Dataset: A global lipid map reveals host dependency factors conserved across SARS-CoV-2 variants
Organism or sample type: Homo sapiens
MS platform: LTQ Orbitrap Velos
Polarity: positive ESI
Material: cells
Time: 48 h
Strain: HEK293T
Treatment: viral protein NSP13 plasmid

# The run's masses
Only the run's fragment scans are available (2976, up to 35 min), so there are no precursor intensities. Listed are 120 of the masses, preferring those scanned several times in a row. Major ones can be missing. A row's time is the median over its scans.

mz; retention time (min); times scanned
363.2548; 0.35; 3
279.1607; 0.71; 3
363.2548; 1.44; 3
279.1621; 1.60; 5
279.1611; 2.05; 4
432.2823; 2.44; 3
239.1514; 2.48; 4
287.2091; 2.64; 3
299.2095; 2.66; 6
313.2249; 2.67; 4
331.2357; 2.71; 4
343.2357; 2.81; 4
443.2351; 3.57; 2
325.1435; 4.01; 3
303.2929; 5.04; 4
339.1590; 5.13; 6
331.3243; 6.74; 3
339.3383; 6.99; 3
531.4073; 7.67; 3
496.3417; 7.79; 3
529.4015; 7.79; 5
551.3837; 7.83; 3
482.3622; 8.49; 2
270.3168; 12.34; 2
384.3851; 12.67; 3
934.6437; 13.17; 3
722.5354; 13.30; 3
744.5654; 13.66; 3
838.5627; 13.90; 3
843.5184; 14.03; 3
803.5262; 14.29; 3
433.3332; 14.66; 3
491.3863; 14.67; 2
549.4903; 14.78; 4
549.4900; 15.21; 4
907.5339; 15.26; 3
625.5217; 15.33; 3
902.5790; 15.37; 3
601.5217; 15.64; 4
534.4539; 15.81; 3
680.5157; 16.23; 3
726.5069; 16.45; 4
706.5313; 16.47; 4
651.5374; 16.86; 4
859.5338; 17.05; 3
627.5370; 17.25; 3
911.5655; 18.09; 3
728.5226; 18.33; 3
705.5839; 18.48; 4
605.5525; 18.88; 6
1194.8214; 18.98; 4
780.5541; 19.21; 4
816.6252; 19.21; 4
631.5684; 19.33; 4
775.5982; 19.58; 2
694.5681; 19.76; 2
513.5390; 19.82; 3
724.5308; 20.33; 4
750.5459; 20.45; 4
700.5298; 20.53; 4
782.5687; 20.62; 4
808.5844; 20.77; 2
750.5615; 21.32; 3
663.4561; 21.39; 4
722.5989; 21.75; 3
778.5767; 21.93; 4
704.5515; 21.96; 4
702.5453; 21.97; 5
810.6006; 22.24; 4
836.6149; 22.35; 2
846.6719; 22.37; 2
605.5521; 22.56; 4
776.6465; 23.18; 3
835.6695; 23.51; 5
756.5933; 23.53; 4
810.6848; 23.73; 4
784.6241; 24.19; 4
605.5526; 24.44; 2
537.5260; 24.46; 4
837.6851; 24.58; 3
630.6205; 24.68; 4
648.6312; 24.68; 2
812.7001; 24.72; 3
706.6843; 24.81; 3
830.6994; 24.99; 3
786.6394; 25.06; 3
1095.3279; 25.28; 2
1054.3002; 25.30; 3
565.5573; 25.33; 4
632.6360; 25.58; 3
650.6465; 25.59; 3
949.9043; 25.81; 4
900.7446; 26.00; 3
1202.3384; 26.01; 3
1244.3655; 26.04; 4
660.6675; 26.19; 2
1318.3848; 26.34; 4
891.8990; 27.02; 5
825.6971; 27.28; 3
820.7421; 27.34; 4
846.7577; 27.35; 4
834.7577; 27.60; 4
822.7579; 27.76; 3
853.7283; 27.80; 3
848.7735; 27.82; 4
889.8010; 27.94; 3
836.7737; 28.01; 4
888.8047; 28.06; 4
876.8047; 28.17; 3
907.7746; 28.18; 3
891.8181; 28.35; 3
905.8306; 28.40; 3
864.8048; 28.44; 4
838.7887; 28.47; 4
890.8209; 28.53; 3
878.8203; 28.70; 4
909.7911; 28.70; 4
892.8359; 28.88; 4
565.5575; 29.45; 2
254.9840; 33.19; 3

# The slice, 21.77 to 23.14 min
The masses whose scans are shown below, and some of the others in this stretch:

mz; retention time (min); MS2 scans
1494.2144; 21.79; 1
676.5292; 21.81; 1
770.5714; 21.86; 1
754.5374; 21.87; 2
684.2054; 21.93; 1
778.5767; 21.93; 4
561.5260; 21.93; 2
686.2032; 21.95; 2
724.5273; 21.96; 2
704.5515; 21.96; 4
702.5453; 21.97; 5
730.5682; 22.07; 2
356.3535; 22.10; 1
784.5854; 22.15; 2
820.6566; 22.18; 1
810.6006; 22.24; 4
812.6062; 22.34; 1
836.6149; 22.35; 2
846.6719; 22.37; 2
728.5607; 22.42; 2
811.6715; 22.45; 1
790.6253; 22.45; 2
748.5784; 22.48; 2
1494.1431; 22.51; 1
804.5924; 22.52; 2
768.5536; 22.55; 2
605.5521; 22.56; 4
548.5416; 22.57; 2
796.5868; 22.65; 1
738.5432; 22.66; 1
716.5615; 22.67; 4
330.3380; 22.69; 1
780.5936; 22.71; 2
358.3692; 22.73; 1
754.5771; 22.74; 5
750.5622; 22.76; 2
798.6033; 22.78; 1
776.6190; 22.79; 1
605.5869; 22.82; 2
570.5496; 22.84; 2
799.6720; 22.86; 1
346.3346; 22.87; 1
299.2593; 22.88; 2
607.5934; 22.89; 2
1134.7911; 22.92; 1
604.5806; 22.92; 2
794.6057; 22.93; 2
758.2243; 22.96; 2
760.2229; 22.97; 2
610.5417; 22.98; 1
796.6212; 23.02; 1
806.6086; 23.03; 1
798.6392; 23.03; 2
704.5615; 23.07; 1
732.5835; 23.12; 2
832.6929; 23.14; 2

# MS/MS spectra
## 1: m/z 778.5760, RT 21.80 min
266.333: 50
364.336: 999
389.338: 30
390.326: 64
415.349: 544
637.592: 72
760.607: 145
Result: The ion is C45H81NO7P+. Estimated probability 0.92. Likely class: Glycerophospholipids. This scan alone may not settle the call.
Annotated peaks:
637.592 C44H77O2+ (loss of CH4NO5P)

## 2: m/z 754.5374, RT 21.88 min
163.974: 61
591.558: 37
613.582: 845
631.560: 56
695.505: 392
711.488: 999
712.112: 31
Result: The ion is C40H78NNaO8P+. This scan alone may not settle the call.

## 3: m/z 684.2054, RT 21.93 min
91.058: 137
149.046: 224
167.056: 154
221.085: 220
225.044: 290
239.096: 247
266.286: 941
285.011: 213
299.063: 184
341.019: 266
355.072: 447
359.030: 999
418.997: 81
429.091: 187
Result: Reads as siloxane background ion. Estimated probability 0.95.

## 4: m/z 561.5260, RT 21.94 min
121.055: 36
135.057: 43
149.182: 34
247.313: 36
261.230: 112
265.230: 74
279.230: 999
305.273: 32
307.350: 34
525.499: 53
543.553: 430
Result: Ion formula probably C37H69O3+. This scan alone may not settle the call.

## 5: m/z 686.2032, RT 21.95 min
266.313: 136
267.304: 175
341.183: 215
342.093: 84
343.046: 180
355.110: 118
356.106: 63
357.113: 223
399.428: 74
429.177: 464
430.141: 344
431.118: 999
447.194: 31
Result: Reads as siloxane background ion. This scan alone may not settle the call. Estimated probability 0.93.

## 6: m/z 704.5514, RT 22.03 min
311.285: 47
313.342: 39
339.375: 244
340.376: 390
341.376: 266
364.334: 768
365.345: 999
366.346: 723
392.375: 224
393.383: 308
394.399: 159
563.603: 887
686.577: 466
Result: Ion formula probably C39H77NO7P+. The selected precursor is its M+2 isotope peak.

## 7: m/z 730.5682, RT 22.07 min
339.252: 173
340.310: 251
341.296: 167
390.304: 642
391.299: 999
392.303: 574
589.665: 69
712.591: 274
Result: Ion formula probably C41H79NO7P+. The selected precursor is its M+2 isotope peak.

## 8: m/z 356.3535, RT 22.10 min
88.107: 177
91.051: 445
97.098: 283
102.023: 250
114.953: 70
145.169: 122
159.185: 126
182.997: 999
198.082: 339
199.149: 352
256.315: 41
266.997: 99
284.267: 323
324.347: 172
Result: The ion is C22H46NO2+. Some main peaks are unassigned, so the spectrum may be mixed.

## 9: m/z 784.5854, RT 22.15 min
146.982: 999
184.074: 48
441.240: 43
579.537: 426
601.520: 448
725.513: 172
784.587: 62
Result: Ion formula probably C42H84NNaO8P+. Estimated probability 0.63. Likely class: Glycerophospholipids.
Annotated peaks:
784.587 precursor
725.513 C39H75NaO8P+ (loss of C3H9N)
579.537 C37H71O4+
441.240 C21H39NaO6P+
146.982 C2H5NaO4P+

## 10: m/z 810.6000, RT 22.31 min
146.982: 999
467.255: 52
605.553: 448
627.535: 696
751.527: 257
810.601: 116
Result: Ion formula probably C44H86NNaO8P+. This scan alone may not settle the call. Estimated probability 0.85.
Annotated peaks:
810.601 precursor
751.527 C41H77NaO8P+ (loss of C3H9N)
467.255 C23H41NaO6P+
146.982 C2H5NaO4P+

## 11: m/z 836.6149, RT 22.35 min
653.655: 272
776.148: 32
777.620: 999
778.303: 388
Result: Ion formula probably C46H88NNaO8P+. This scan alone may not settle the call.

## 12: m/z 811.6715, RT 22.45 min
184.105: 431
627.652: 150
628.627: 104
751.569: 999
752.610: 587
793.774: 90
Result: Ion formula probably C47H92N2O6P+. This scan alone may not settle the call. Some main peaks are unassigned, so the spectrum may be mixed.

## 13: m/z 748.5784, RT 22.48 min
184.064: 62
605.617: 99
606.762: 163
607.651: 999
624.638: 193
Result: Ion formula probably C41H81NO8P+. The selected precursor is its M+2 isotope peak.

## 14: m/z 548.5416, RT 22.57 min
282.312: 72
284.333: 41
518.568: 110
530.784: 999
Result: Reads as inorganic or metal-containing ion. Estimated probability 0.65.

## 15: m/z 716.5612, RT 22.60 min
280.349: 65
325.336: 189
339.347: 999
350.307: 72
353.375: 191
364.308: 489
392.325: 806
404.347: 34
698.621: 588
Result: The ion is C40H79NO7P+. This scan alone may not settle the call.

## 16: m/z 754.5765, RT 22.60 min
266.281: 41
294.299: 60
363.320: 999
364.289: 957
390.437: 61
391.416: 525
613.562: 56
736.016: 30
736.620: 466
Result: The ion is C43H81NO7P+. Estimated probability 0.98. Likely class: Glycerophospholipids. This scan alone may not settle the call.

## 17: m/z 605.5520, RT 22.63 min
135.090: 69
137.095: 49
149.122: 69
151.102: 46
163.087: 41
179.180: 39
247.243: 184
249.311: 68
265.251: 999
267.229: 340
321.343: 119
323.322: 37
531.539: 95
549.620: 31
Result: Ion formula probably C39H73O4+.

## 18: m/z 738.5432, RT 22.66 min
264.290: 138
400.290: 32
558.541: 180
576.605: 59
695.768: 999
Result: The ion is C40H78NNaO7P+. This scan alone may not settle the call. Some main peaks are unassigned, so the spectrum may be mixed.

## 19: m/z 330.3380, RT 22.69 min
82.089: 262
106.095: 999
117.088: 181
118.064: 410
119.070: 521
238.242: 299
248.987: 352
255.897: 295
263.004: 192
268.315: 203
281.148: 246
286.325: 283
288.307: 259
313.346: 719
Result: Ion formula probably C20H44NO2+. Some main peaks are unassigned, so the spectrum may be mixed.

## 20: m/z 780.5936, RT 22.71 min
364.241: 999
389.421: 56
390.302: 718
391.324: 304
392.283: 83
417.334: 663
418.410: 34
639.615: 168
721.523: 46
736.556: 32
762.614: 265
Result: Ion formula probably C45H83NO7P+. This scan alone may not settle the call. Estimated probability 0.69.
Annotated peaks:
390.302 C24H40NO3+

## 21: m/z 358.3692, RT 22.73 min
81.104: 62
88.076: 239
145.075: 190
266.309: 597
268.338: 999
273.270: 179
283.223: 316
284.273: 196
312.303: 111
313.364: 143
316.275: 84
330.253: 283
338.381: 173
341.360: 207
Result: The ion is C22H48NO2+.

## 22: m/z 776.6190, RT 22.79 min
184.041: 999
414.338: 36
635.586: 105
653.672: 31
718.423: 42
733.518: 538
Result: Likely the lipid PE 38:0 (C43H86NO8P, [M+H]+). This scan alone may not settle the call. Estimated probability 0.74.
Annotated peaks:
184.041 C11H6NO2+

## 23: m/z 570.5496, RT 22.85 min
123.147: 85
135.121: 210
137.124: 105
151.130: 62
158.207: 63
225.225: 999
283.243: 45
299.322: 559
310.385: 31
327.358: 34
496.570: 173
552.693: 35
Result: Ion formula probably C35H72NO4+. This scan alone may not settle the call. Some main peaks are unassigned, so the spectrum may be mixed.

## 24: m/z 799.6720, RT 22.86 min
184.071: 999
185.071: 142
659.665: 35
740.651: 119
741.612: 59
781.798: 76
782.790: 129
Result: The ion is C46H92N2O6P+. This scan alone may not settle the call.

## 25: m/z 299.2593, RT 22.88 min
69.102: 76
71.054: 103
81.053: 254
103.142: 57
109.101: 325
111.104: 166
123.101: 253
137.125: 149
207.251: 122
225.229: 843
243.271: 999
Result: Ion formula probably C18H35O3+. Some main peaks are unassigned, so the spectrum may be mixed.

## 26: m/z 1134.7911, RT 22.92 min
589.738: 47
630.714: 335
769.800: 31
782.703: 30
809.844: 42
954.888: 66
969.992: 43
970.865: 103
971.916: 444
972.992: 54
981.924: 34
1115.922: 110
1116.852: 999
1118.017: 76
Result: Ion formula probably C60H112NO18+. This scan alone may not settle the call.

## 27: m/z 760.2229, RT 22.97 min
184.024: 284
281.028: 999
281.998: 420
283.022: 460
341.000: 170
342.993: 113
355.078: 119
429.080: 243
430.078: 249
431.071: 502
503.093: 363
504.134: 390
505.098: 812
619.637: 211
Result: Reads as siloxane background ion. This scan alone may not settle the call. Estimated probability 0.93.

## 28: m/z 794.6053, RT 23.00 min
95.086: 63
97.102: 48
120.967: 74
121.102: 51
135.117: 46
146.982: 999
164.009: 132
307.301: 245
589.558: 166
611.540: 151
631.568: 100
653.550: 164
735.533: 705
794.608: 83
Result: A weak lead: PC O-36:2, C44H86NO7P, [M+Na]+. Estimated probability 0.64.
Annotated peaks:
794.608 precursor
735.533 C41H77NaO7P+ (loss of C3H9N)
589.558 C39H73O3+
307.301 C21H39O+
164.009 C2H8NNaO4P+
146.982 C2H5NaO4P+
135.117 C10H15+
121.102 C9H13+
97.102 C7H13+
95.086 C7H11+

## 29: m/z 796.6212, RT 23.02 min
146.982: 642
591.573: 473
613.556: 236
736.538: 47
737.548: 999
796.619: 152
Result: Ion formula probably C44H88NNaO7P+. Estimated probability 0.80. Likely class: Glycerophospholipids.
Annotated peaks:
796.619 precursor
737.548 C41H79NaO7P+ (loss of C3H9N)
146.982 C2H5NaO4P+

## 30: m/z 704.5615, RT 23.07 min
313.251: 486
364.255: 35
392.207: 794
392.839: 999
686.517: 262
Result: Ion formula probably C39H79NO7P+. Some main peaks are unassigned, so the spectrum may be mixed.

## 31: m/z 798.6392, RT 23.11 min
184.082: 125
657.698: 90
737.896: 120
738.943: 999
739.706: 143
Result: Ion formula probably C46H89NO7P+. This scan alone may not settle the call. Some main peaks are unassigned, so the spectrum may be mixed.

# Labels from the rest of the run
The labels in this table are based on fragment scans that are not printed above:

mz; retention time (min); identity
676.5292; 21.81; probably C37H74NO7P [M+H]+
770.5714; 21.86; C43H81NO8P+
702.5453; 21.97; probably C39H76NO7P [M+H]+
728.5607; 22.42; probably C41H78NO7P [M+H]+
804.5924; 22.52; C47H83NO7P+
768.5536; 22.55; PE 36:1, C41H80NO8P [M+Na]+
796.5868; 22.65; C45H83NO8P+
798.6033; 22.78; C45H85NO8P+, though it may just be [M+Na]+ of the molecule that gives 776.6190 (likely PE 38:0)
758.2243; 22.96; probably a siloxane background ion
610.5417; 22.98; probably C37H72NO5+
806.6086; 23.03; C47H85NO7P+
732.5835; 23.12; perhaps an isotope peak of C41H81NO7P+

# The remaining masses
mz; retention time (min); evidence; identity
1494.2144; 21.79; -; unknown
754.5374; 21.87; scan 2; probably C40H78NNaO8P+
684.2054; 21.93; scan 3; probably a siloxane background ion
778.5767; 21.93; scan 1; probably C45H81NO7P+
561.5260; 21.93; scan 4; tentatively C37H69O3+
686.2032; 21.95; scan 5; probably a siloxane background ion
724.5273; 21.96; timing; probably [M+Na]+ of the molecule that gives 702.5453 (C39H76NO7P)
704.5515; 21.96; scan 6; perhaps an isotope peak of C39H77NO7P+
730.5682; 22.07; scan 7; perhaps an isotope peak of C41H79NO7P+
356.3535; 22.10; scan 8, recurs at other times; probably C22H46NO2+ (the spectrum may be mixed) (perhaps background, or a peak's tail)
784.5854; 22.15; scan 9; tentatively C42H84NNaO8P+
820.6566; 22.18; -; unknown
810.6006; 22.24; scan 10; tentatively C44H86NNaO8P+
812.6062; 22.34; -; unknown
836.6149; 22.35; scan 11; tentatively C46H88NNaO8P+
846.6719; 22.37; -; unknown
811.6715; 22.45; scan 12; tentatively C47H92N2O6P+ (the spectrum may be mixed)
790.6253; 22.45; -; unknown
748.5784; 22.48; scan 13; perhaps an isotope peak of C41H81NO8P+
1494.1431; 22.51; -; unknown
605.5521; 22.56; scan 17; tentatively C39H73O4+
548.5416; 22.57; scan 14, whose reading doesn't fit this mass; unknown
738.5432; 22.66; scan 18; probably C40H78NNaO7P+ (the spectrum may be mixed)
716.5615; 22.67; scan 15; probably C40H79NO7P+
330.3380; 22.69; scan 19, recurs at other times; tentatively C20H44NO2+ (the spectrum may be mixed) (perhaps background, or a peak's tail)
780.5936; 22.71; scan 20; tentatively C45H83NO7P+
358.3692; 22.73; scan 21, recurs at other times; probably C22H48NO2+ (perhaps background, or a peak's tail)
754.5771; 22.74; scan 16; probably C43H81NO7P+
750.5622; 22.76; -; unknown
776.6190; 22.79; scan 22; likely PE 38:0, C43H86NO8P [M+H]+
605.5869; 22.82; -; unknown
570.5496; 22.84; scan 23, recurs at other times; tentatively C35H72NO4+ (the spectrum may be mixed) (perhaps background, or a peak's tail)
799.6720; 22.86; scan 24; probably C46H92N2O6P+
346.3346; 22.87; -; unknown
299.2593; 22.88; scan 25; tentatively C18H35O3+ (the spectrum may be mixed)
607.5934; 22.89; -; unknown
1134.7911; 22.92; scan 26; tentatively C60H112NO18+
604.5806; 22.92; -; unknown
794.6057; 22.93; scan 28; tentatively PC O-36:2, C44H86NO7P [M+Na]+
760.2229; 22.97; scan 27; probably a siloxane background ion
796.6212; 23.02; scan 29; tentatively C44H88NNaO7P+
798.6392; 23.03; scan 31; tentatively C46H89NO7P+ (the spectrum may be mixed)
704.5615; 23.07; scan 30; tentatively C39H79NO7P+ (the spectrum may be mixed)
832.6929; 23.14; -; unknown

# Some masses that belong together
- At 21.97 min, 2 masses probably come from one molecule, C39H76NO7P: 702.5453 [M+H]+ and 724.5273 [M+Na]+.